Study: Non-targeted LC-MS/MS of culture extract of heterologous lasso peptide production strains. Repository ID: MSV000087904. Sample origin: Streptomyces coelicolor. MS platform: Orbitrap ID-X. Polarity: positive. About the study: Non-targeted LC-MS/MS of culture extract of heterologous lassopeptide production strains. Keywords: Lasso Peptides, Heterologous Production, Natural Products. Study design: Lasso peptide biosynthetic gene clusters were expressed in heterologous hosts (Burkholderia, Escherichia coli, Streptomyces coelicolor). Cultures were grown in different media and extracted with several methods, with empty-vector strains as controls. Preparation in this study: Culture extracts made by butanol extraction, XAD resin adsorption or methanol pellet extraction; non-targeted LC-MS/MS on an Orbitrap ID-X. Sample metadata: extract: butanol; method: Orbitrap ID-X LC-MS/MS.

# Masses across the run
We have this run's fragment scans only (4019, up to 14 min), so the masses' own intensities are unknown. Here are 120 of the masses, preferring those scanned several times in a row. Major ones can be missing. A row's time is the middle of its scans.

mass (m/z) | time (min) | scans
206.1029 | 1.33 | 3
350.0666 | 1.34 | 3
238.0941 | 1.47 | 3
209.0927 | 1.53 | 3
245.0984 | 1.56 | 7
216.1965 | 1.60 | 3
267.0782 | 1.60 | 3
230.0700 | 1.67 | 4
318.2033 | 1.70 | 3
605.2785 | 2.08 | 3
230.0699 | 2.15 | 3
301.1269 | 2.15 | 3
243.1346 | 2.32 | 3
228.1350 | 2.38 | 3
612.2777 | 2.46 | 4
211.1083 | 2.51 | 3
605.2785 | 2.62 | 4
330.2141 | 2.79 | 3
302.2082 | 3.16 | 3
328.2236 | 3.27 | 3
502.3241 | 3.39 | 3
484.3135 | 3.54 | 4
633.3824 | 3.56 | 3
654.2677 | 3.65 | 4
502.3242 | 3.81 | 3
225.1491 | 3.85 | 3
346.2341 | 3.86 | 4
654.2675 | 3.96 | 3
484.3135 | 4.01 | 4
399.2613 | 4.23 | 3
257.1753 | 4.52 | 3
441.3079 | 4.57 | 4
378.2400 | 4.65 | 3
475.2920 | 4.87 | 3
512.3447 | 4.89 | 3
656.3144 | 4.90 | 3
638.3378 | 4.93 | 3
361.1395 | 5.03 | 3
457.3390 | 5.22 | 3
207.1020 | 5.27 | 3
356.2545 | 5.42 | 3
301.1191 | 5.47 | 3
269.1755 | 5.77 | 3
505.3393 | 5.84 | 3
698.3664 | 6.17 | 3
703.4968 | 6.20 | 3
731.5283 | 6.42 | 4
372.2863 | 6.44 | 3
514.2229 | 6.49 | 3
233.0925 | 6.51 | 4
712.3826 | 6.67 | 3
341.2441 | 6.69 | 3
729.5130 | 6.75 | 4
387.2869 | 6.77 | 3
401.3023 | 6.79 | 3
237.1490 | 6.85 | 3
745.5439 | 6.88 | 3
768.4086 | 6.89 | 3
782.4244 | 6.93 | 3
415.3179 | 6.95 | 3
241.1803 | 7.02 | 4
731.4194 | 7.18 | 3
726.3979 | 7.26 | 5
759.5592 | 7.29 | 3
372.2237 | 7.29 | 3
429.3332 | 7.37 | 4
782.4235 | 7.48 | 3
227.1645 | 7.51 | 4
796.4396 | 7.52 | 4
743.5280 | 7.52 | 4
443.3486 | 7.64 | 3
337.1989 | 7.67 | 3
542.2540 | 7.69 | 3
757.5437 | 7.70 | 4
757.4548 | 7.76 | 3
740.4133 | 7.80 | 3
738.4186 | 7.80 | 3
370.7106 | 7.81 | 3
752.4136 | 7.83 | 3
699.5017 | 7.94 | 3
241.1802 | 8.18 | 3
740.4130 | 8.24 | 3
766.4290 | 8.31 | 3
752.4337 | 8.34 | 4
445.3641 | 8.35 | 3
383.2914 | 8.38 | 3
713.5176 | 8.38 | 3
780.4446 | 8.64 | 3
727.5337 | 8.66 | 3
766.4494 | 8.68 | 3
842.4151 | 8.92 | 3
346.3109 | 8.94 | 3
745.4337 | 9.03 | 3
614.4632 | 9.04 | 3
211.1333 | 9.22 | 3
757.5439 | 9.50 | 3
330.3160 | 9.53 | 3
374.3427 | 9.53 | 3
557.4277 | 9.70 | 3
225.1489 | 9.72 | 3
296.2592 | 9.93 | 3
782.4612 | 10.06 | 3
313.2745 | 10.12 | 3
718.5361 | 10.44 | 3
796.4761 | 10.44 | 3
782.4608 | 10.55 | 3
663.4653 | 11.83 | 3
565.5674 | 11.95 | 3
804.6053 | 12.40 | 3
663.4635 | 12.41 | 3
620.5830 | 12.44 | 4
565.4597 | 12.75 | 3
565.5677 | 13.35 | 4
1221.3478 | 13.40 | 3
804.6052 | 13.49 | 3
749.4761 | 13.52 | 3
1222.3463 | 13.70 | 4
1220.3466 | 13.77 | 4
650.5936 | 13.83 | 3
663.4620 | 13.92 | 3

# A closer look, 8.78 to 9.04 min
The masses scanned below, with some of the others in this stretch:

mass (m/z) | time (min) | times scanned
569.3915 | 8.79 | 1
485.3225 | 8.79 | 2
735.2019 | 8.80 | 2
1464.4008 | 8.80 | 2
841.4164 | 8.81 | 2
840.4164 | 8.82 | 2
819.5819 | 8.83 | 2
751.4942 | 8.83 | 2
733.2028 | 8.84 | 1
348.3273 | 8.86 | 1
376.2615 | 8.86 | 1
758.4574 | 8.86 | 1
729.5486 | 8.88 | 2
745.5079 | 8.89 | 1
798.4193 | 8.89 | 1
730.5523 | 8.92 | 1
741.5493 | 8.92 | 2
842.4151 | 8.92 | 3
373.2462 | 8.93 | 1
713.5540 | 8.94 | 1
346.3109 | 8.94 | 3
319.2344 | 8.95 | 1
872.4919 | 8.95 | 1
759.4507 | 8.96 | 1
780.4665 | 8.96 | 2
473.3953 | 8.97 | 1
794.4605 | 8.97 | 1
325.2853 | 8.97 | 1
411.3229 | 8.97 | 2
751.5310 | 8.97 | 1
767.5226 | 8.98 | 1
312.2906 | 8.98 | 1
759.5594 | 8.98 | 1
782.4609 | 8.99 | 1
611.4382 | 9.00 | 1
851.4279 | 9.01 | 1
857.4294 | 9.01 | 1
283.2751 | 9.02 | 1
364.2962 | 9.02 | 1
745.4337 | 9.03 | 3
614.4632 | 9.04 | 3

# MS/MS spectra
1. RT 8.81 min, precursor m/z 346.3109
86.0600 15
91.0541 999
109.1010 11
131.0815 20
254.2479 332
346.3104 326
Ion C23H40NO+, likely [M]+ of C23H40NO; structure open. (p = 0.89). Class: Benzene and substituted derivatives.
Chance of each structure for C23H40NO [M]+:
  CC(=O)CCCCCCCCCCCC[N+](C)(C)Cc1ccccc1 (6%)
  CCCCCCCCCCCC(=O)CC[N+](C)(C)Cc1ccccc1 (in silico) (4%)
  CCCCCCCCC(=O)CCCCC[N+](C)(C)Cc1ccccc1 (in silico) (3%)
  none of these (87%)
Assigned peaks:
  91.0541: C7H7+
  254.2479: C16H32NO+ loss of C7H8
  346.3104: precursor

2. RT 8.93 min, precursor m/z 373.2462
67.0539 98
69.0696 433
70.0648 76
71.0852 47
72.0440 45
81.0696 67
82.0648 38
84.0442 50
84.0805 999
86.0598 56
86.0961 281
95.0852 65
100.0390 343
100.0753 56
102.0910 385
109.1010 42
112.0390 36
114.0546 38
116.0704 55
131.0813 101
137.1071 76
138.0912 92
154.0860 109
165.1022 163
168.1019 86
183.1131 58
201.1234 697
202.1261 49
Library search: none. No formula scored well. Small ions: 165.1022 C9H13N2O+, 138.0912 C8H12NO+, 137.1071 C8H13N2+, 131.0813 C5H11N2O2+, 116.0704 C5H10NO2+, 100.0390 C4H6NO2+, 95.0852 C7H11+, 86.0961 C5H12N+, 86.0598 C4H8NO+, 84.0805 C5H10N+, 81.0696 C6H9+, 70.0648 C4H8N+, 69.0696 C5H9+, 67.0539 C5H7+.

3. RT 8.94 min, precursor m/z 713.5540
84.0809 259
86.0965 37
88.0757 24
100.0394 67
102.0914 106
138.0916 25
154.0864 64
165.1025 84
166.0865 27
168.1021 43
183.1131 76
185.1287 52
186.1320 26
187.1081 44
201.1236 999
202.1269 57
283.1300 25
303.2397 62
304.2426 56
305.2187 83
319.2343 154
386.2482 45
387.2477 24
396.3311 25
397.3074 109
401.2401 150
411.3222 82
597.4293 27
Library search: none. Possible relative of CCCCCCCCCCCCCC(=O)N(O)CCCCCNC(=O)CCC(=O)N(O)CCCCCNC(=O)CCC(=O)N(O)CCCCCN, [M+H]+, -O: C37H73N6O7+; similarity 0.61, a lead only. Ranked ion formulas (unconfirmed): C37H73N6O7+, score 0.72. If right, neutral C37H72N6O7, [M+H]+. Under C37H73N6O7+: assigned product ions: 411.3222 C23H43N2O4+, 401.2401 C18H33N4O6+, 397.3074 C22H41N2O4+, 386.2482 C27H32NO+, 319.2343 C14H31N4O4+, 305.2187 C13H29N4O4+, 303.2397 C14H31N4O3+, 201.1236 C9H17N2O3+, 187.1081 C8H15N2O3+, 185.1287 C9H17N2O2+, 183.1131 C9H15N2O2+, 168.1021 C9H14NO2+, 165.1025 C9H13N2O+, 154.0864 C8H12NO2+, 102.0914 C5H12NO+, 100.0394 C4H6NO2+, 84.0809 C5H10N+.

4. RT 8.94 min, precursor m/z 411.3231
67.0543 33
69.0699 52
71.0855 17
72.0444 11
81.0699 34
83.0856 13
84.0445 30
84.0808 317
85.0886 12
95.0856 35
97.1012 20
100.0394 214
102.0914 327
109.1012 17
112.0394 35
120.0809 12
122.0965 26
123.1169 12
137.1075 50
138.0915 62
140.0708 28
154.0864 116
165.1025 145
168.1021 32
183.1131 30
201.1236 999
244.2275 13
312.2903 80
Ion formula C23H43N2O4+; adduct and structure open. (p = 0.94).
Assigned peaks:
  69.0699: C5H9+
  84.0808: C5H10N+
  100.0394: C4H6NO2+
  102.0914: C5H12NO+
  137.1075: C8H13N2+
  138.0915: C8H12NO+
  154.0864: C8H12NO2+
  165.1025: C9H13N2O+
  201.1236: C9H17N2O3+
  312.2903: C19H38NO2+ loss of C4H5NO2

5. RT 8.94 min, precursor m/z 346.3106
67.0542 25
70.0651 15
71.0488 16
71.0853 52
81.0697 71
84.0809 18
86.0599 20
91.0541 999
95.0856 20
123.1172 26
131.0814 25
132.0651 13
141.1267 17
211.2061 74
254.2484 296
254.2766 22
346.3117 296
Ion C23H40NO+, likely [M]+ of C23H40NO; structure open. (p = 0.88). Class: Benzene and substituted derivatives.
Chance of each structure for C23H40NO [M]+:
  CC(=O)CCCCCCCCCCCC[N+](C)(C)Cc1ccccc1 (6%)
  CCCCCCCCCCCC(=O)CC[N+](C)(C)Cc1ccccc1 (in silico) (4%)
  CCCCCCCCC(=O)CCCCC[N+](C)(C)Cc1ccccc1 (in silico) (3%)
  none of these (87%)
Assigned peaks:
  71.0853: C5H11+
  81.0697: C6H9+
  91.0541: C7H7+
  211.2061: C14H27O+
  254.2484: C16H32NO+ loss of C7H8
  346.3117: precursor

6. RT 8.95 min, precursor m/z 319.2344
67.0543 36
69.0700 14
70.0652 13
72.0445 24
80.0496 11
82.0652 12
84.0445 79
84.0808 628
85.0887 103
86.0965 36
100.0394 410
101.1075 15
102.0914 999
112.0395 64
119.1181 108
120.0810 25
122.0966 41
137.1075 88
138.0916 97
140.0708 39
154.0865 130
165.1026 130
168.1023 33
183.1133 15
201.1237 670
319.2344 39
Ion C14H31N4O4+, likely [M+H]+ of C14H30N4O4; structure open. (p = 0.93).
Chance of each structure for C14H30N4O4 [M+H]+:
  NCCCCCN(O)C(=O)CCC(=O)NCCCCCNO (in silico) (17%)
  NCCCCCN(O)C(=O)CCC(=O)N(O)CCCCCN (in silico) (4%)
  none of these (79%)
Assigned peaks:
  84.0445: C4H6NO+
  84.0808: C5H10N+
  100.0394: C4H6NO2+
  102.0914: C5H12NO+
  112.0395: C5H6NO2+
  119.1181: C5H15N2O+
  122.0966: C8H12N+
  137.1075: C8H13N2+
  138.0916: C8H12NO+
  154.0865: C8H12NO2+
  165.1026: C9H13N2O+
  201.1237: C9H17N2O3+
  319.2344: precursor

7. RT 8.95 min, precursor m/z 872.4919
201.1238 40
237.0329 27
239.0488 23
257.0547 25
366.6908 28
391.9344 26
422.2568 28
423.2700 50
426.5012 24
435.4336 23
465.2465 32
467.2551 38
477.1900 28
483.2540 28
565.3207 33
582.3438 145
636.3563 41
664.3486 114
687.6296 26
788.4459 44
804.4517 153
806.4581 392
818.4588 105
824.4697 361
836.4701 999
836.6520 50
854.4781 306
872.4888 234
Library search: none. No formula scored well. Neutral losses: H2O to 854.4781, 2 H2O to 836.4701, 3 H2O to 818.4588.

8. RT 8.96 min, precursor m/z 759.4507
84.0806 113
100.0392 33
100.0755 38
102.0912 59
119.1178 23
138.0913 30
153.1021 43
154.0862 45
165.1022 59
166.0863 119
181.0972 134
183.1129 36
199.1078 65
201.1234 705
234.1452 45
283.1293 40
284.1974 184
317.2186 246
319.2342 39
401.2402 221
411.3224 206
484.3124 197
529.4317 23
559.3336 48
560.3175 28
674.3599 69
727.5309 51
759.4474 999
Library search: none. Ranked ion formulas (unconfirmed): C35H63N6O12+, score 0.09. Small ions: 165.1022 C9H13N2O+, 154.0862 C8H12NO2+, 153.1021 C8H13N2O+, 102.0912 C5H12NO+, 100.0755 C5H10NO+, 84.0806 C5H10N+.

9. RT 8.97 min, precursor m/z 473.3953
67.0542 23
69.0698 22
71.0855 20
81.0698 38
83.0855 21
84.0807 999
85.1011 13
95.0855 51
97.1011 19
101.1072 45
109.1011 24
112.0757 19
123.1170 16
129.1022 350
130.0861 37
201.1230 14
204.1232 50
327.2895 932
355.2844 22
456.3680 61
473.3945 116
The ion is best explained as C26H53N2O5+.
Assigned peaks:
  84.0807: C5H10N+
  95.0855: C7H11+
  101.1072: C5H13N2+
  129.1022: C6H13N2O+
  204.1232: C9H18NO4+
  327.2895: C20H39O3+
  456.3680: C26H50NO5+ loss of NH3
  473.3945: precursor

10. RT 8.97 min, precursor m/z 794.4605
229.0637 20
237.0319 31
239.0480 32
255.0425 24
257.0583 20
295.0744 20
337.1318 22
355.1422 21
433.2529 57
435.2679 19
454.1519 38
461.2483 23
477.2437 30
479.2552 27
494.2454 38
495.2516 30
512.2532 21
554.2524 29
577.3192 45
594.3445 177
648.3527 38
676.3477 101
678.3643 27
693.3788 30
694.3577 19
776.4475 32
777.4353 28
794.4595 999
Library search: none. No formula scored well. Neutral losses: NH3 to 777.4353, H2O to 776.4475.

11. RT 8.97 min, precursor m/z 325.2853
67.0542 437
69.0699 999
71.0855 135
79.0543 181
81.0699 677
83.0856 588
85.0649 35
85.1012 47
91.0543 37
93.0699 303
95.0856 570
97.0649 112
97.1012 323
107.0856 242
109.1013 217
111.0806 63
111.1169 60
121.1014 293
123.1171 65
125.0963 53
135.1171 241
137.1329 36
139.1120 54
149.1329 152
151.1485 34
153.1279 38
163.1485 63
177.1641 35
Ion formula C19H37N2O2+; adduct and structure open. (p = 0.94).
Assigned peaks:
  67.0542: C5H7+
  69.0699: C5H9+
  71.0855: C5H11+
  79.0543: C6H7+
  81.0699: C6H9+
  83.0856: C6H11+
  85.1012: C6H13+
  93.0699: C7H9+
  95.0856: C7H11+
  97.0649: C6H9O+
  97.1012: C7H13+
  107.0856: C8H11+
  109.1013: C8H13+
  111.0806: C7H11O+
  111.1169: C8H15+
  121.1014: C9H13+
  123.1171: C9H15+
  125.0963: C8H13O+
  135.1171: C10H15+
  139.1120: C9H15O+
  149.1329: C11H17+
  163.1485: C12H19+

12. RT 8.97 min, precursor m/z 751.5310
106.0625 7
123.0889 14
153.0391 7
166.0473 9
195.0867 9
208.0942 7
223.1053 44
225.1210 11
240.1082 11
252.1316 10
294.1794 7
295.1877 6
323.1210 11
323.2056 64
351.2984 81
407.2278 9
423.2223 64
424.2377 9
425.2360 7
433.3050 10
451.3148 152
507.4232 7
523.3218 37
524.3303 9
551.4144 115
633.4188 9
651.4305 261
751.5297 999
Ion C37H72N6NaO8+, likely [M+Na]+ of C37H72N6O8; structure open. This ion alone may not settle the call. (p = 0.80).
Assigned peaks:
  123.0889: C5H12N2Na+
  223.1053: C9H16N2NaO3+
  225.1210: C9H18N2NaO3+
  351.2984: C19H40N2NaO2+
  423.2223: C18H32N4NaO6+
  523.3218: C23H44N6NaO6+
  651.4305: C32H60N4NaO8+
  751.5297: precursor

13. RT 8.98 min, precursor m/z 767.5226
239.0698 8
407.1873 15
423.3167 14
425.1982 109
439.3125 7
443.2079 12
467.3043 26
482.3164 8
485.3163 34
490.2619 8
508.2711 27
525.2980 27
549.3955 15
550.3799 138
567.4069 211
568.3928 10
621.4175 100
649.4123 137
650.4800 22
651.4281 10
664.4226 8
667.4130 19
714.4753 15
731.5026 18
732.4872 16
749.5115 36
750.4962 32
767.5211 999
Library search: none. No formula scored well. Neutral losses: NH3 to 750.4962, H2O to 749.5115.

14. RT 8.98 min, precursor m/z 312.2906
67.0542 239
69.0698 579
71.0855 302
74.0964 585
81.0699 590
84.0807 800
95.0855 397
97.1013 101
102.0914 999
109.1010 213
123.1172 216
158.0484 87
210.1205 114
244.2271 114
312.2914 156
Ion formula C19H38NO2+; adduct and structure open. (p = 0.96).
Assigned peaks:
  67.0542: C5H7+
  69.0698: C5H9+
  71.0855: C5H11+
  74.0964: C4H12N+
  81.0699: C6H9+
  84.0807: C5H10N+
  95.0855: C7H11+
  97.1013: C7H13+
  102.0914: C5H12NO+
  109.1010: C8H13+
  123.1172: C9H15+
  244.2271: C14H30NO2+ loss of C5H8
  312.2914: precursor

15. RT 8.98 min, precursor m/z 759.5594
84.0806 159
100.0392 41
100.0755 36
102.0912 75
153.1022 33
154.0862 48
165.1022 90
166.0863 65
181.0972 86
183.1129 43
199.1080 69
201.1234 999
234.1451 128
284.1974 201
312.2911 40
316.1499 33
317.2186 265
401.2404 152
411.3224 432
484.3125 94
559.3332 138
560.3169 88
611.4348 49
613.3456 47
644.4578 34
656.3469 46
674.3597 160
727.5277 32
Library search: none. Ranked ion formulas (unconfirmed): C38H75N6O9+, score 0.12. Small ions: 165.1022 C9H13N2O+, 102.0912 C5H12NO+, 84.0806 C5H10N+.

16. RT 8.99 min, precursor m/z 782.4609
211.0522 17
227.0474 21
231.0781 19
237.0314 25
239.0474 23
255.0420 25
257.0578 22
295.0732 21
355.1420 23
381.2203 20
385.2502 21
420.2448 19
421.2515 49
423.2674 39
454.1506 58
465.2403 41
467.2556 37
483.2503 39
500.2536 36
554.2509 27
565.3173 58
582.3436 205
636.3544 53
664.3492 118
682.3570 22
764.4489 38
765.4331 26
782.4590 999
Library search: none. No formula scored well. Neutral losses: NH3 to 765.4331, H2O to 764.4489.

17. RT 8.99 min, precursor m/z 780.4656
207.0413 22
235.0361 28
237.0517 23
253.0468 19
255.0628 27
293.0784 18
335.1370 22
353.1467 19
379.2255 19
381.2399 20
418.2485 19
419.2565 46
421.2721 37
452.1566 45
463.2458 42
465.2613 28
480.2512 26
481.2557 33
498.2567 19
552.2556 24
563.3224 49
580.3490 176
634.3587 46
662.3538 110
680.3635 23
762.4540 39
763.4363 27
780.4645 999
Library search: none. No formula scored well. Neutral losses: NH3 to 763.4363, H2O to 762.4540.

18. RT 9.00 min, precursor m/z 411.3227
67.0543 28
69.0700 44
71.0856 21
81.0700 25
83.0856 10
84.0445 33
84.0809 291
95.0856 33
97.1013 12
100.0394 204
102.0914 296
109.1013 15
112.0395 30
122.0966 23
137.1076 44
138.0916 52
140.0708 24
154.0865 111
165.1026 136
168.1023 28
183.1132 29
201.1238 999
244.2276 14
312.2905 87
Ion formula C23H43N2O4+; adduct and structure open. (p = 0.94).
Assigned peaks:
  69.0700: C5H9+
  84.0809: C5H10N+
  100.0394: C4H6NO2+
  102.0914: C5H12NO+
  137.1076: C8H13N2+
  138.0916: C8H12NO+
  154.0865: C8H12NO2+
  165.1026: C9H13N2O+
  201.1238: C9H17N2O3+
  312.2905: C19H38NO2+ loss of C4H5NO2

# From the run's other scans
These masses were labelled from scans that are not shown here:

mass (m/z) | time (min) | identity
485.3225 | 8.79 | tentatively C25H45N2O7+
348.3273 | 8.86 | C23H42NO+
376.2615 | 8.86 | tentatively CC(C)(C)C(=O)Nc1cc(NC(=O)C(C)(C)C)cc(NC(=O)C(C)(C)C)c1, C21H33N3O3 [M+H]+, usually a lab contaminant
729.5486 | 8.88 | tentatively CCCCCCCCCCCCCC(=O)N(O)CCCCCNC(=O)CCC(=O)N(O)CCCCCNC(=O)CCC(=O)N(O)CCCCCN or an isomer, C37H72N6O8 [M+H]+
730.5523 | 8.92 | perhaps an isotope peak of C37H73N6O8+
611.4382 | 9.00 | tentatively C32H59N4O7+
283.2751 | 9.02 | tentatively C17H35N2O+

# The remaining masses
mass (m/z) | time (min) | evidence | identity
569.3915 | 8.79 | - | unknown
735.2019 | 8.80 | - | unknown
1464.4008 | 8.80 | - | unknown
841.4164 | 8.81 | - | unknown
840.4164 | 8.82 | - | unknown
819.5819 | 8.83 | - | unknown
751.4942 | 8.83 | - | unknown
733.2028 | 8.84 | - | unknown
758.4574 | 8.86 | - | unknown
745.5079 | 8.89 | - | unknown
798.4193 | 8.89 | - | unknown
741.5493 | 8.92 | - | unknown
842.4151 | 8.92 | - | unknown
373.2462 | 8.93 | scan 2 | unknown
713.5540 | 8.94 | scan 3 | unknown
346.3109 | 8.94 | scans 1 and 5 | probably C23H40NO [M]+
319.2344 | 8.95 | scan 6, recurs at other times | probably C14H30N4O4 [M+H]+ (perhaps background, or a peak's tail)
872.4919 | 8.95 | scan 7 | unknown
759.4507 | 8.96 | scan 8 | unknown
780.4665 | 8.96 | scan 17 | unknown
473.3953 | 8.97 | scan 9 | C26H53N2O5+
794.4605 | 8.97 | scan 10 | unknown
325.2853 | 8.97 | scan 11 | C19H37N2O2+
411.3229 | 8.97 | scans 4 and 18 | C23H43N2O4+
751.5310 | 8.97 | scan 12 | probably C37H72N6O8 [M+Na]+
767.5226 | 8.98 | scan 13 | unknown
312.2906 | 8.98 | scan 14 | C19H38NO2+
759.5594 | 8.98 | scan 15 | unknown
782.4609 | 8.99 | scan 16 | unknown
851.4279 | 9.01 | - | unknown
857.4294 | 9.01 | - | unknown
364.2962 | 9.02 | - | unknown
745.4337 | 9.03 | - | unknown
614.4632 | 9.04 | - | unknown